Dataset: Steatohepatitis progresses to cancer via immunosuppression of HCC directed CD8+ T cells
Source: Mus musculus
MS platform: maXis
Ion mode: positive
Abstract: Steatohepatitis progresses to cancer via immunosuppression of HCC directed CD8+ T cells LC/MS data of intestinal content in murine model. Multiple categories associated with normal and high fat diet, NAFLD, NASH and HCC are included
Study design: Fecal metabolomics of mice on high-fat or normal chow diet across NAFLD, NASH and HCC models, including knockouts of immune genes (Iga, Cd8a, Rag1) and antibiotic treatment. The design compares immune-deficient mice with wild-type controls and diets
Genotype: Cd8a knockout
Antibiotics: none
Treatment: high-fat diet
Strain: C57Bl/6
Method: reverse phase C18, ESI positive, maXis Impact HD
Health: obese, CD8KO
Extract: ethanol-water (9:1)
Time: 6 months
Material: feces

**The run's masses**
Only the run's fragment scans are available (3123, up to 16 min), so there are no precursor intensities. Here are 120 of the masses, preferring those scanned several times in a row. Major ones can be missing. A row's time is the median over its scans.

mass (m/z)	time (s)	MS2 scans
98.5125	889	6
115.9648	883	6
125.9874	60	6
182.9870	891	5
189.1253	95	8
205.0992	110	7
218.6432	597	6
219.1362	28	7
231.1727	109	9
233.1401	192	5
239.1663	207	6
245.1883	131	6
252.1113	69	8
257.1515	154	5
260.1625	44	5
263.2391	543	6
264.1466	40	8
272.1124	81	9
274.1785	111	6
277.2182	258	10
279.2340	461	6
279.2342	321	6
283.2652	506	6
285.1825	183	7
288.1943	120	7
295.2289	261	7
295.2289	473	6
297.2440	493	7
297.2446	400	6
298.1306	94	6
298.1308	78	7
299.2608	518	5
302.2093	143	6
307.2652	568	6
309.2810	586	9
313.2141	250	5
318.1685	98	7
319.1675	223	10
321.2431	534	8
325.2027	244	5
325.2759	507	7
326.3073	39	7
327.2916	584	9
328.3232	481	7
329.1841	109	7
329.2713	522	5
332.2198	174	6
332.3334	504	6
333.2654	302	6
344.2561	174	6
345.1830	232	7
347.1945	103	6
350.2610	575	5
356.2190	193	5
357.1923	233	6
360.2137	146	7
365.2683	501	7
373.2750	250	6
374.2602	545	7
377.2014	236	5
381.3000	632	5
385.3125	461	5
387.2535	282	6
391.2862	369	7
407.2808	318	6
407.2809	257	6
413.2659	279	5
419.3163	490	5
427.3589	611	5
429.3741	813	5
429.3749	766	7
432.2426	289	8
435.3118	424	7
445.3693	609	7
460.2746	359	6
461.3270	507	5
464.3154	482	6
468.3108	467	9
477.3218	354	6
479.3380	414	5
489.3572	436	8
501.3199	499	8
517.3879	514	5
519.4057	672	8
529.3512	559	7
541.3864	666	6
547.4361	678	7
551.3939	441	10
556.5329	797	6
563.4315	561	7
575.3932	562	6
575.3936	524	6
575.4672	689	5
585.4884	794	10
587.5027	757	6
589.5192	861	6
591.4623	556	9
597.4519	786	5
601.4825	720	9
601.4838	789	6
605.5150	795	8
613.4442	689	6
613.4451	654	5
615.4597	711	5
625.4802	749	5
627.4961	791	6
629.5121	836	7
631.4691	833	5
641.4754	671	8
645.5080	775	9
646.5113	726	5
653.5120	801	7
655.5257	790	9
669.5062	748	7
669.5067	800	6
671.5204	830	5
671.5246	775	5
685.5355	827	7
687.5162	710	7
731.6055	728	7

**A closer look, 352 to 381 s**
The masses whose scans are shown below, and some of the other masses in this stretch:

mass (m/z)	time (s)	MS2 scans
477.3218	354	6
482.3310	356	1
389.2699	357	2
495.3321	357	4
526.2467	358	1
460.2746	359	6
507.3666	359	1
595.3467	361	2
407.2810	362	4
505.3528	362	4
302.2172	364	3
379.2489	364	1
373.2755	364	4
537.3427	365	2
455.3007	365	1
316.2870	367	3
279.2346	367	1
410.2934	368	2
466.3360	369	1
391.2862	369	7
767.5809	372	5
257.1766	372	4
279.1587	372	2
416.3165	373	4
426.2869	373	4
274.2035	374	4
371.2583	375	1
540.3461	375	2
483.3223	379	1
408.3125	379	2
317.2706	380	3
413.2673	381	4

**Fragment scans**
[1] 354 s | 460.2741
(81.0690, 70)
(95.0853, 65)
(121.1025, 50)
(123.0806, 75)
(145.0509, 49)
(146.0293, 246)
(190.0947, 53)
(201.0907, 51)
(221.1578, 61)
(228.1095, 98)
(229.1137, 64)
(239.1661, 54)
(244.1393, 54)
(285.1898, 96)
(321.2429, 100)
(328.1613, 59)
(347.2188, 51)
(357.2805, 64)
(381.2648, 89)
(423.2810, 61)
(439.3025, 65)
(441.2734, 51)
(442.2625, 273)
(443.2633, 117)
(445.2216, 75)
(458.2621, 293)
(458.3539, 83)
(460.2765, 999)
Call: Losses from the precursor: H2O to 442.2625. Small ions: 121.1025 C9H13+.

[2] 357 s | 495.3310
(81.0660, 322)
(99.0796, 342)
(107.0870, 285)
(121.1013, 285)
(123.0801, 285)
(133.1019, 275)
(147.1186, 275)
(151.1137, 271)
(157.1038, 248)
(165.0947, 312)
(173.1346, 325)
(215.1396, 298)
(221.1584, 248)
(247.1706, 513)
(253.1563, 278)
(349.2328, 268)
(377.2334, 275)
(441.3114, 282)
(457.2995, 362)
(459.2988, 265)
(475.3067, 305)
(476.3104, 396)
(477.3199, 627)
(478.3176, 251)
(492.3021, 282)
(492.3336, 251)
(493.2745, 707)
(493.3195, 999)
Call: Losses from the precursor: H2O to 477.3199. Small ions: 151.1137 C10H15O+, 147.1186 C11H15+, 133.1019 C10H13+, 107.0870 C8H11+.

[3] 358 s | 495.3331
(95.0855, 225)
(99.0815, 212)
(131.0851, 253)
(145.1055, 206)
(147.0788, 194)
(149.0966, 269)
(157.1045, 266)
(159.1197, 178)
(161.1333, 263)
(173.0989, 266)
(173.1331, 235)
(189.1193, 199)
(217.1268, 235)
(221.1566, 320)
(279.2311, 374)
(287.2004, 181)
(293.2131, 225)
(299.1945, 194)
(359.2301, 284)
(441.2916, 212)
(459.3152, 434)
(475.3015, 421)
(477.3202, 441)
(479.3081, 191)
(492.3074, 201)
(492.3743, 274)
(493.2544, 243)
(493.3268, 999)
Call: Tentative composition C28H47O7+.

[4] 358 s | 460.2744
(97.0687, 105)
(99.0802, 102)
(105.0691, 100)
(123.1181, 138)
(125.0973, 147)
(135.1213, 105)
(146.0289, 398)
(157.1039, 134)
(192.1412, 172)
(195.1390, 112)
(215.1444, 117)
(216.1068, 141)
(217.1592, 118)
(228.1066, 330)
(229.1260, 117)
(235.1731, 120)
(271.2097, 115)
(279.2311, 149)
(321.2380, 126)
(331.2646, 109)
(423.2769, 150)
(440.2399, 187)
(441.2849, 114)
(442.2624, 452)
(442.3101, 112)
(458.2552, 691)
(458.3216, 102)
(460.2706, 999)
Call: Losses from the precursor: H2O to 442.2624. Ranked ion formulas (unconfirmed): C23H42NO6S+ 0.56. If right, neutral C23H41NO6S, [M+H]+. Assuming C23H42NO6S+: fragment formulas: 442.2624 C23H40NO5S+, 331.2646 C22H35O2+, 279.2311 C18H31O2+, 271.2097 C16H31OS+, 235.1731 C12H27O2S+, 229.1260 C12H21O2S+, 228.1066 C11H18NO2S+, 217.1592 C15H21O+, 216.1068 C10H18NO2S+, 215.1444 C15H19O+, 195.1390 C12H19O2+, 157.1039 C9H17S+, 146.0289 C5H8NO2S+, 125.0973 C8H13O+, 123.1181 C9H15+, 105.0691 C8H9+, 99.0802 C6H11O+.

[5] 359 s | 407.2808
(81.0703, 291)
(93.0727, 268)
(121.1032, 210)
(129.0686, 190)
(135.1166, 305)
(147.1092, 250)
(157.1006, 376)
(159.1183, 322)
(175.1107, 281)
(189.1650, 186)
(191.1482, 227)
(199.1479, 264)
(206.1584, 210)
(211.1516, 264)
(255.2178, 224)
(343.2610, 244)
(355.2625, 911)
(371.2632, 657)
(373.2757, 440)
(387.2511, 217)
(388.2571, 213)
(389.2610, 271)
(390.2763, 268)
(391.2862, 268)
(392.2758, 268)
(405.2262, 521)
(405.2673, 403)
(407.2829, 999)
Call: Tentative composition C24H39O5+.

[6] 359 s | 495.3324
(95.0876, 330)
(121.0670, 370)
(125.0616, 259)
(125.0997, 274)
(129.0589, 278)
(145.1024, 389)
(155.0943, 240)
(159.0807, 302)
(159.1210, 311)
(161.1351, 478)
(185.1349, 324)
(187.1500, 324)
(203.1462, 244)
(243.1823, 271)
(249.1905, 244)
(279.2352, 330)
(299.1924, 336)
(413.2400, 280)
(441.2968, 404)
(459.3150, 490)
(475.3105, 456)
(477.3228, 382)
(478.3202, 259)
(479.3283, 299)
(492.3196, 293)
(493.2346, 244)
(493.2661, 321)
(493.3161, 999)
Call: Tentative composition C28H47O7+.

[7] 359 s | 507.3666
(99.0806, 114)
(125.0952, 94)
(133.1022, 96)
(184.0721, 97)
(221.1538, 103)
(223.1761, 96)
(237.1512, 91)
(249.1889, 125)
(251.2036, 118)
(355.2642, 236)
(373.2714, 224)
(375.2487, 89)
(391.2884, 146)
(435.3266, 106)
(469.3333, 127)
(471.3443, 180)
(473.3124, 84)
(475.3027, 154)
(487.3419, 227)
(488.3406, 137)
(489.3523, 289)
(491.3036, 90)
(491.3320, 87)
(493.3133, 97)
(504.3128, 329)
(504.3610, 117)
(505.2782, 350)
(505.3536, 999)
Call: Losses from the precursor: 2 H2O to 471.3443. Small ions: 133.1022 C10H13+.

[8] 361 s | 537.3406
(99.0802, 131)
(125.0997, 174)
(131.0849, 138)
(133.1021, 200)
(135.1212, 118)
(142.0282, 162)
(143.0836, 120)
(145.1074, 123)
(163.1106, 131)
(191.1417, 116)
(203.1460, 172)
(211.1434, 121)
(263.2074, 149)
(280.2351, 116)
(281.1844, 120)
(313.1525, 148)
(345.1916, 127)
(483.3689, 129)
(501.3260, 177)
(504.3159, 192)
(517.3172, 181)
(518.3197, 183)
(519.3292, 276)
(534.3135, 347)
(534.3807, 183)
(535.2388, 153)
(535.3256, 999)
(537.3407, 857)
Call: Losses from the precursor: H2O to 519.3292. Small ions: 133.1021 C10H13+.

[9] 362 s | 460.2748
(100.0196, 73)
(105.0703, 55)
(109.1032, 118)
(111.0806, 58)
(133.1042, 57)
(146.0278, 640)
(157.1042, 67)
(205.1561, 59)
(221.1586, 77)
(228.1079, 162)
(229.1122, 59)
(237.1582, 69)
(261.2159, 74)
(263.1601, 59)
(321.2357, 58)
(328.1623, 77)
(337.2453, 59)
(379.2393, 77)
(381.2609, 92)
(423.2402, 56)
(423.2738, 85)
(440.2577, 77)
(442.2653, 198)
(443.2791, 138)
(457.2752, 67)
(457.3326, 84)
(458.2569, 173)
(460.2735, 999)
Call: Losses from the precursor: H2O to 442.2653. Small ions: 109.1032 C8H13+.

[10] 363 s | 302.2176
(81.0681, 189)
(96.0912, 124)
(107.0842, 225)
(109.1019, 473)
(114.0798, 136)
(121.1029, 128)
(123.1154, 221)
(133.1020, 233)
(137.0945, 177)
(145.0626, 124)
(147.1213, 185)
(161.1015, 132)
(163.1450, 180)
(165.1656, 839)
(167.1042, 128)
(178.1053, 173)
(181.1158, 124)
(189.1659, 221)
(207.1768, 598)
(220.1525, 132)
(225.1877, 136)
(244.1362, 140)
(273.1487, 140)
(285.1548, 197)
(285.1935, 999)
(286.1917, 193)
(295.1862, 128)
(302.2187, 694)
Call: Tentative composition C16H32NO2S+. This scan alone may not settle the call.

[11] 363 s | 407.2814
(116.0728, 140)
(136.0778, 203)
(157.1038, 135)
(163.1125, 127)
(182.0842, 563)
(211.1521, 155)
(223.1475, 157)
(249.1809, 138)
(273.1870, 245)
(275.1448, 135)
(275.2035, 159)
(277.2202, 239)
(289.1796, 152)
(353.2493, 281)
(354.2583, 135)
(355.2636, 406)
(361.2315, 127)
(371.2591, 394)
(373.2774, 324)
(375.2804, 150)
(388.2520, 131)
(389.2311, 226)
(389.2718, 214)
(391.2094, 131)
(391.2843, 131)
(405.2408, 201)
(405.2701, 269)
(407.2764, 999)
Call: Losses from the precursor: H2O to 389.2718, 2 H2O to 371.2591, 3 H2O to 353.2493. Small ions: 116.0728 C5H10NO2+.

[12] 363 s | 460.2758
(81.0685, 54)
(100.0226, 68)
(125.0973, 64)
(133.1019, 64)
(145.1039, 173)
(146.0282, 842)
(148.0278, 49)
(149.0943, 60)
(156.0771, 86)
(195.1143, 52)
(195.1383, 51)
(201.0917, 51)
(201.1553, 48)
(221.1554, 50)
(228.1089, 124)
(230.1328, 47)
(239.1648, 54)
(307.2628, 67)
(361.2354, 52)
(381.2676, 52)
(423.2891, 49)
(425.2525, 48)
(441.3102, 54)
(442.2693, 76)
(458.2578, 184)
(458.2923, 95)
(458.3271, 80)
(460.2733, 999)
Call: Tentative composition C23H42NO6S+.
Assigned peaks:
100.0226: C4H6NS+
125.0973: C8H13O+
133.1019: C10H13+
145.1039: C8H17S+
146.0282: C5H8NO2S+
195.1383: C12H19O2+
201.0917: C13H13O2+
221.1554: C14H21O2+
239.1648: C14H23O3+
307.2628: C20H35O2+ (loss of C3H7NO4S)
460.2733: precursor

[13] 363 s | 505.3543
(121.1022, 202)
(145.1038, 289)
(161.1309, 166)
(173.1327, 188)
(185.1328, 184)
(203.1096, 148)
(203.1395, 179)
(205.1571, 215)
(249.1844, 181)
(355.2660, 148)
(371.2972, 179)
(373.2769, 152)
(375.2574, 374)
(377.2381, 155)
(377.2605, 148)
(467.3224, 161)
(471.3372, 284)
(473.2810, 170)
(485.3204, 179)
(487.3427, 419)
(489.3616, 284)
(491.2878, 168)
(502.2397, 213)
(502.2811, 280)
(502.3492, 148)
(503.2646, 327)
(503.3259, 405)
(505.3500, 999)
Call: Tentative composition C30H49O6+.

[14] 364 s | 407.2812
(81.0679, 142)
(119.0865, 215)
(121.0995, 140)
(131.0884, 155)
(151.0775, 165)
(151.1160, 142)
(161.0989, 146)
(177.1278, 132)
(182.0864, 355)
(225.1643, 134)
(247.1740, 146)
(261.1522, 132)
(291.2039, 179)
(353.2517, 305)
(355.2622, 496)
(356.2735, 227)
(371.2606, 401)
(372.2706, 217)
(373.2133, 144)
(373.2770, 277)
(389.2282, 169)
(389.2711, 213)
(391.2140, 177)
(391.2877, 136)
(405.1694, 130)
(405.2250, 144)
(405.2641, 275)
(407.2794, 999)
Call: Tentative composition C24H39O5+.

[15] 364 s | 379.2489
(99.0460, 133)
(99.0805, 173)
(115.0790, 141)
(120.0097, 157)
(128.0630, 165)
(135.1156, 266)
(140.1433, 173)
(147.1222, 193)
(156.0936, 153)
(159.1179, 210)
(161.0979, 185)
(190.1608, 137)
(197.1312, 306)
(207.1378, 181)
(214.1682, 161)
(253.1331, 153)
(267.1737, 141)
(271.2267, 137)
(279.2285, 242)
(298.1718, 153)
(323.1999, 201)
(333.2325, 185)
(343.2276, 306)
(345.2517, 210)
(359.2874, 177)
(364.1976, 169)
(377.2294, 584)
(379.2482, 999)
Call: Losses from the precursor: 2 H2O to 343.2276. Small ions: 159.1179 C12H15+, 140.1433 C9H18N+, 99.0460 C5H7O2+.

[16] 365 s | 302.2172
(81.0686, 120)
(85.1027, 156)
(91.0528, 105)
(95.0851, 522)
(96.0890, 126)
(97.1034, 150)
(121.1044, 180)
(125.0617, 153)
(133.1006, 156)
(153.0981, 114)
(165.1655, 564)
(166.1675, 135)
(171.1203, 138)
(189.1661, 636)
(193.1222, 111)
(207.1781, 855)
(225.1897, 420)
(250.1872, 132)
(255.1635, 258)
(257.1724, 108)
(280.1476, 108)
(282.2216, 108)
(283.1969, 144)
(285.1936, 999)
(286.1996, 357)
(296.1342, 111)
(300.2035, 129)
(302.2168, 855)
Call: Tentative composition C16H32NO2S+. This scan alone may not settle the call.

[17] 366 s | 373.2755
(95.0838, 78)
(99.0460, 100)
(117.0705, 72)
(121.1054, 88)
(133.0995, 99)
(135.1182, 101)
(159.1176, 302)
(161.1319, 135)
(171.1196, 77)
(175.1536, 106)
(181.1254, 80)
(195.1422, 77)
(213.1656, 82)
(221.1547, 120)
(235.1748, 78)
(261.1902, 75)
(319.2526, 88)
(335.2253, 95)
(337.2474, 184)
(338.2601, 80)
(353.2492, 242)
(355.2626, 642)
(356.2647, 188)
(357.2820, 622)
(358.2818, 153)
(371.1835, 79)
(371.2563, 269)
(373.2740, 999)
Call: The ion is C24H37O3+.

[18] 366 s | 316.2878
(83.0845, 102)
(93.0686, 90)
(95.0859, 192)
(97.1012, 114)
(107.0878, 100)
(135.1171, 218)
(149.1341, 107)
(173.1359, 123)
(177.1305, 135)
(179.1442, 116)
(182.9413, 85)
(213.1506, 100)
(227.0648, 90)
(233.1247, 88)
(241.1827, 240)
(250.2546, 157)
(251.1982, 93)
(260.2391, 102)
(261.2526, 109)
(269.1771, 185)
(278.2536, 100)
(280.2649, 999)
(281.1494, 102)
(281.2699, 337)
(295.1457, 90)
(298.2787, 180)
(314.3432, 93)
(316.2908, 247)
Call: Tentative composition C18H38NO3+.
Assigned peaks:
83.0845: C6H11+
95.0859: C7H11+
97.1012: C7H13+
135.1171: C10H15+
149.1341: C11H17+
250.2546: C17H32N+
280.2649: C18H34NO+ (loss of 2 H2O)

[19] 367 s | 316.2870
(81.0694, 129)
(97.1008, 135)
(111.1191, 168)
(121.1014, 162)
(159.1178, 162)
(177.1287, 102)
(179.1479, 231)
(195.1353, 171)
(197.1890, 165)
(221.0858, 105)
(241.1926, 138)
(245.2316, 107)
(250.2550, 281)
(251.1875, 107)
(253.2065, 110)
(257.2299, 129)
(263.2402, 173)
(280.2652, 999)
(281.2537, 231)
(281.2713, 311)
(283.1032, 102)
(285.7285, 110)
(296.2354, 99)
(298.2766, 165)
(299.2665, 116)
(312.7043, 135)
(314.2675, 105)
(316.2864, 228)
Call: Tentative composition C18H38NO3+.

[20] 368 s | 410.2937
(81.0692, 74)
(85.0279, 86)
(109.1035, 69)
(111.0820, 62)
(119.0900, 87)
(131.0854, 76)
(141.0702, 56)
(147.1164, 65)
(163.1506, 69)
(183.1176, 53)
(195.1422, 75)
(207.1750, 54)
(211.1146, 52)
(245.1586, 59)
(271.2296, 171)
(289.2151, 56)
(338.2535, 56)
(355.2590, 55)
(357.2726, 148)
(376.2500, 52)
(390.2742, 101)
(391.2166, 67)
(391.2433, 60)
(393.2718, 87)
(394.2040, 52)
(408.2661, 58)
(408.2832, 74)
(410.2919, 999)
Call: Tentative composition C23H40NO5+. This scan alone may not settle the call.

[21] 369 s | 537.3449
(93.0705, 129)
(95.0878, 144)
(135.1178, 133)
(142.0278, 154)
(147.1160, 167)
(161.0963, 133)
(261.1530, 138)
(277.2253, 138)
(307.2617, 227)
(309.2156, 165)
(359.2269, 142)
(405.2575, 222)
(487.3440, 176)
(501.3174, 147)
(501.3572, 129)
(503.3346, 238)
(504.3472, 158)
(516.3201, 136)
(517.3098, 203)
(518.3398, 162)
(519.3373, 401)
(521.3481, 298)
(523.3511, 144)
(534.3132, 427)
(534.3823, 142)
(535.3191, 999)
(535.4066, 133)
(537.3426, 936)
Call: Losses from the precursor: H2O to 519.3373. Small ions: 135.1178 C10H15+, 93.0705 C7H9+.

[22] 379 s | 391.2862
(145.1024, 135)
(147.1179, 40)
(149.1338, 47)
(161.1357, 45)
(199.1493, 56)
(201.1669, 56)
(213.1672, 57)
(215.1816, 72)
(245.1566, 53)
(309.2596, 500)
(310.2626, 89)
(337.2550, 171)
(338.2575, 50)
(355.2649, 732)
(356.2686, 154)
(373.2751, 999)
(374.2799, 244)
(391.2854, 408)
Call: [M+H]+ of 12-Ketolithocholic acid (C24H38O4); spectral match. CC(CCC(=O)O)C1CCC2C3CCC4CC(O)CCC4(C)C3CC(=O)C12C. Class: Lipids and lipid-like molecules / Steroids and steroid derivatives.
Assigned peaks:
145.1024: C11H13+
149.1338: C11H17+
199.1493: C15H19+ (loss of C9H20O4)
215.1816: C16H23+ (loss of C8H16O4)
245.1566: C16H21O2+ (loss of C8H18O2)
309.2596: C23H33+
337.2550: C24H33O+ (loss of 3 H2O)
355.2649: C24H35O2+ (loss of 2 H2O)
373.2751: C24H37O3+ (loss of H2O)
391.2854: precursor

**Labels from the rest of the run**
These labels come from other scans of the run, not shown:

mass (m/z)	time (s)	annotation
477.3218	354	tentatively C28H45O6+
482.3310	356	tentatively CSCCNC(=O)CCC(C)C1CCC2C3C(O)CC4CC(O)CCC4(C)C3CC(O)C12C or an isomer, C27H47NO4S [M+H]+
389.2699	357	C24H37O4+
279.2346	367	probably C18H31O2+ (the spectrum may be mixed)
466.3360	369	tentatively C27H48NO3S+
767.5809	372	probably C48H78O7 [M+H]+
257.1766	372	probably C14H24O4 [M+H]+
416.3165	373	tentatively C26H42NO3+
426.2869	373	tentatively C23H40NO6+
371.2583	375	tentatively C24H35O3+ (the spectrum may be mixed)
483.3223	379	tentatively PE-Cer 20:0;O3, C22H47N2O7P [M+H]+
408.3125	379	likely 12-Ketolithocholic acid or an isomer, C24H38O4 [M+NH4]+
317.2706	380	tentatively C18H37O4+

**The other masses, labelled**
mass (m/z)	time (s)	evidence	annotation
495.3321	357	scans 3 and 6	tentatively C28H47O7+
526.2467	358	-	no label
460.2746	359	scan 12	tentatively C23H42NO6S+
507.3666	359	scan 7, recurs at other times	no label (perhaps background, or a peak's tail)
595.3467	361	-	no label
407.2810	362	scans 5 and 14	tentatively C24H39O5+
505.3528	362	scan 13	tentatively C30H49O6+
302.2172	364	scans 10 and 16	tentatively C16H32NO2S+
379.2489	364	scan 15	no label
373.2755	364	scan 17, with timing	probably [M+H-H2O]+ of the molecule that gives 391.2862 (putatively 12-Ketolithocholic acid)
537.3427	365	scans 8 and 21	no label
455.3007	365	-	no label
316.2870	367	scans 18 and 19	tentatively C18H38NO3+
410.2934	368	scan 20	tentatively C23H40NO5+
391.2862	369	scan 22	putatively 12-Ketolithocholic acid, C24H38O4 [M+H]+
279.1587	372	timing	probably [M+Na]+ of the molecule that gives 257.1766 (C14H24O4)
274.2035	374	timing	probably [M+NH4]+ of the molecule that gives 257.1766 (C14H24O4)
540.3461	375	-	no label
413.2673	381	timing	probably [M+Na]+ of the molecule that gives 408.3125 (likely 12-Ketolithocholic acid or an isomer)

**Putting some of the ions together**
- At 369 s, 2 masses probably come from one molecule, putatively 12-Ketolithocholic acid (C24H38O4): 391.2862 [M+H]+ and 373.2755 [M+H-H2O]+.
- At 372 s, 3 masses probably come from one molecule, C14H24O4: 257.1766 [M+H]+, 279.1587 [M+Na]+ and 274.2035 [M+NH4]+.
- At 379 s, 2 masses probably come from one molecule, likely 12-Ketolithocholic acid or an isomer (C24H38O4): 408.3125 [M+NH4]+ and 413.2673 [M+Na]+.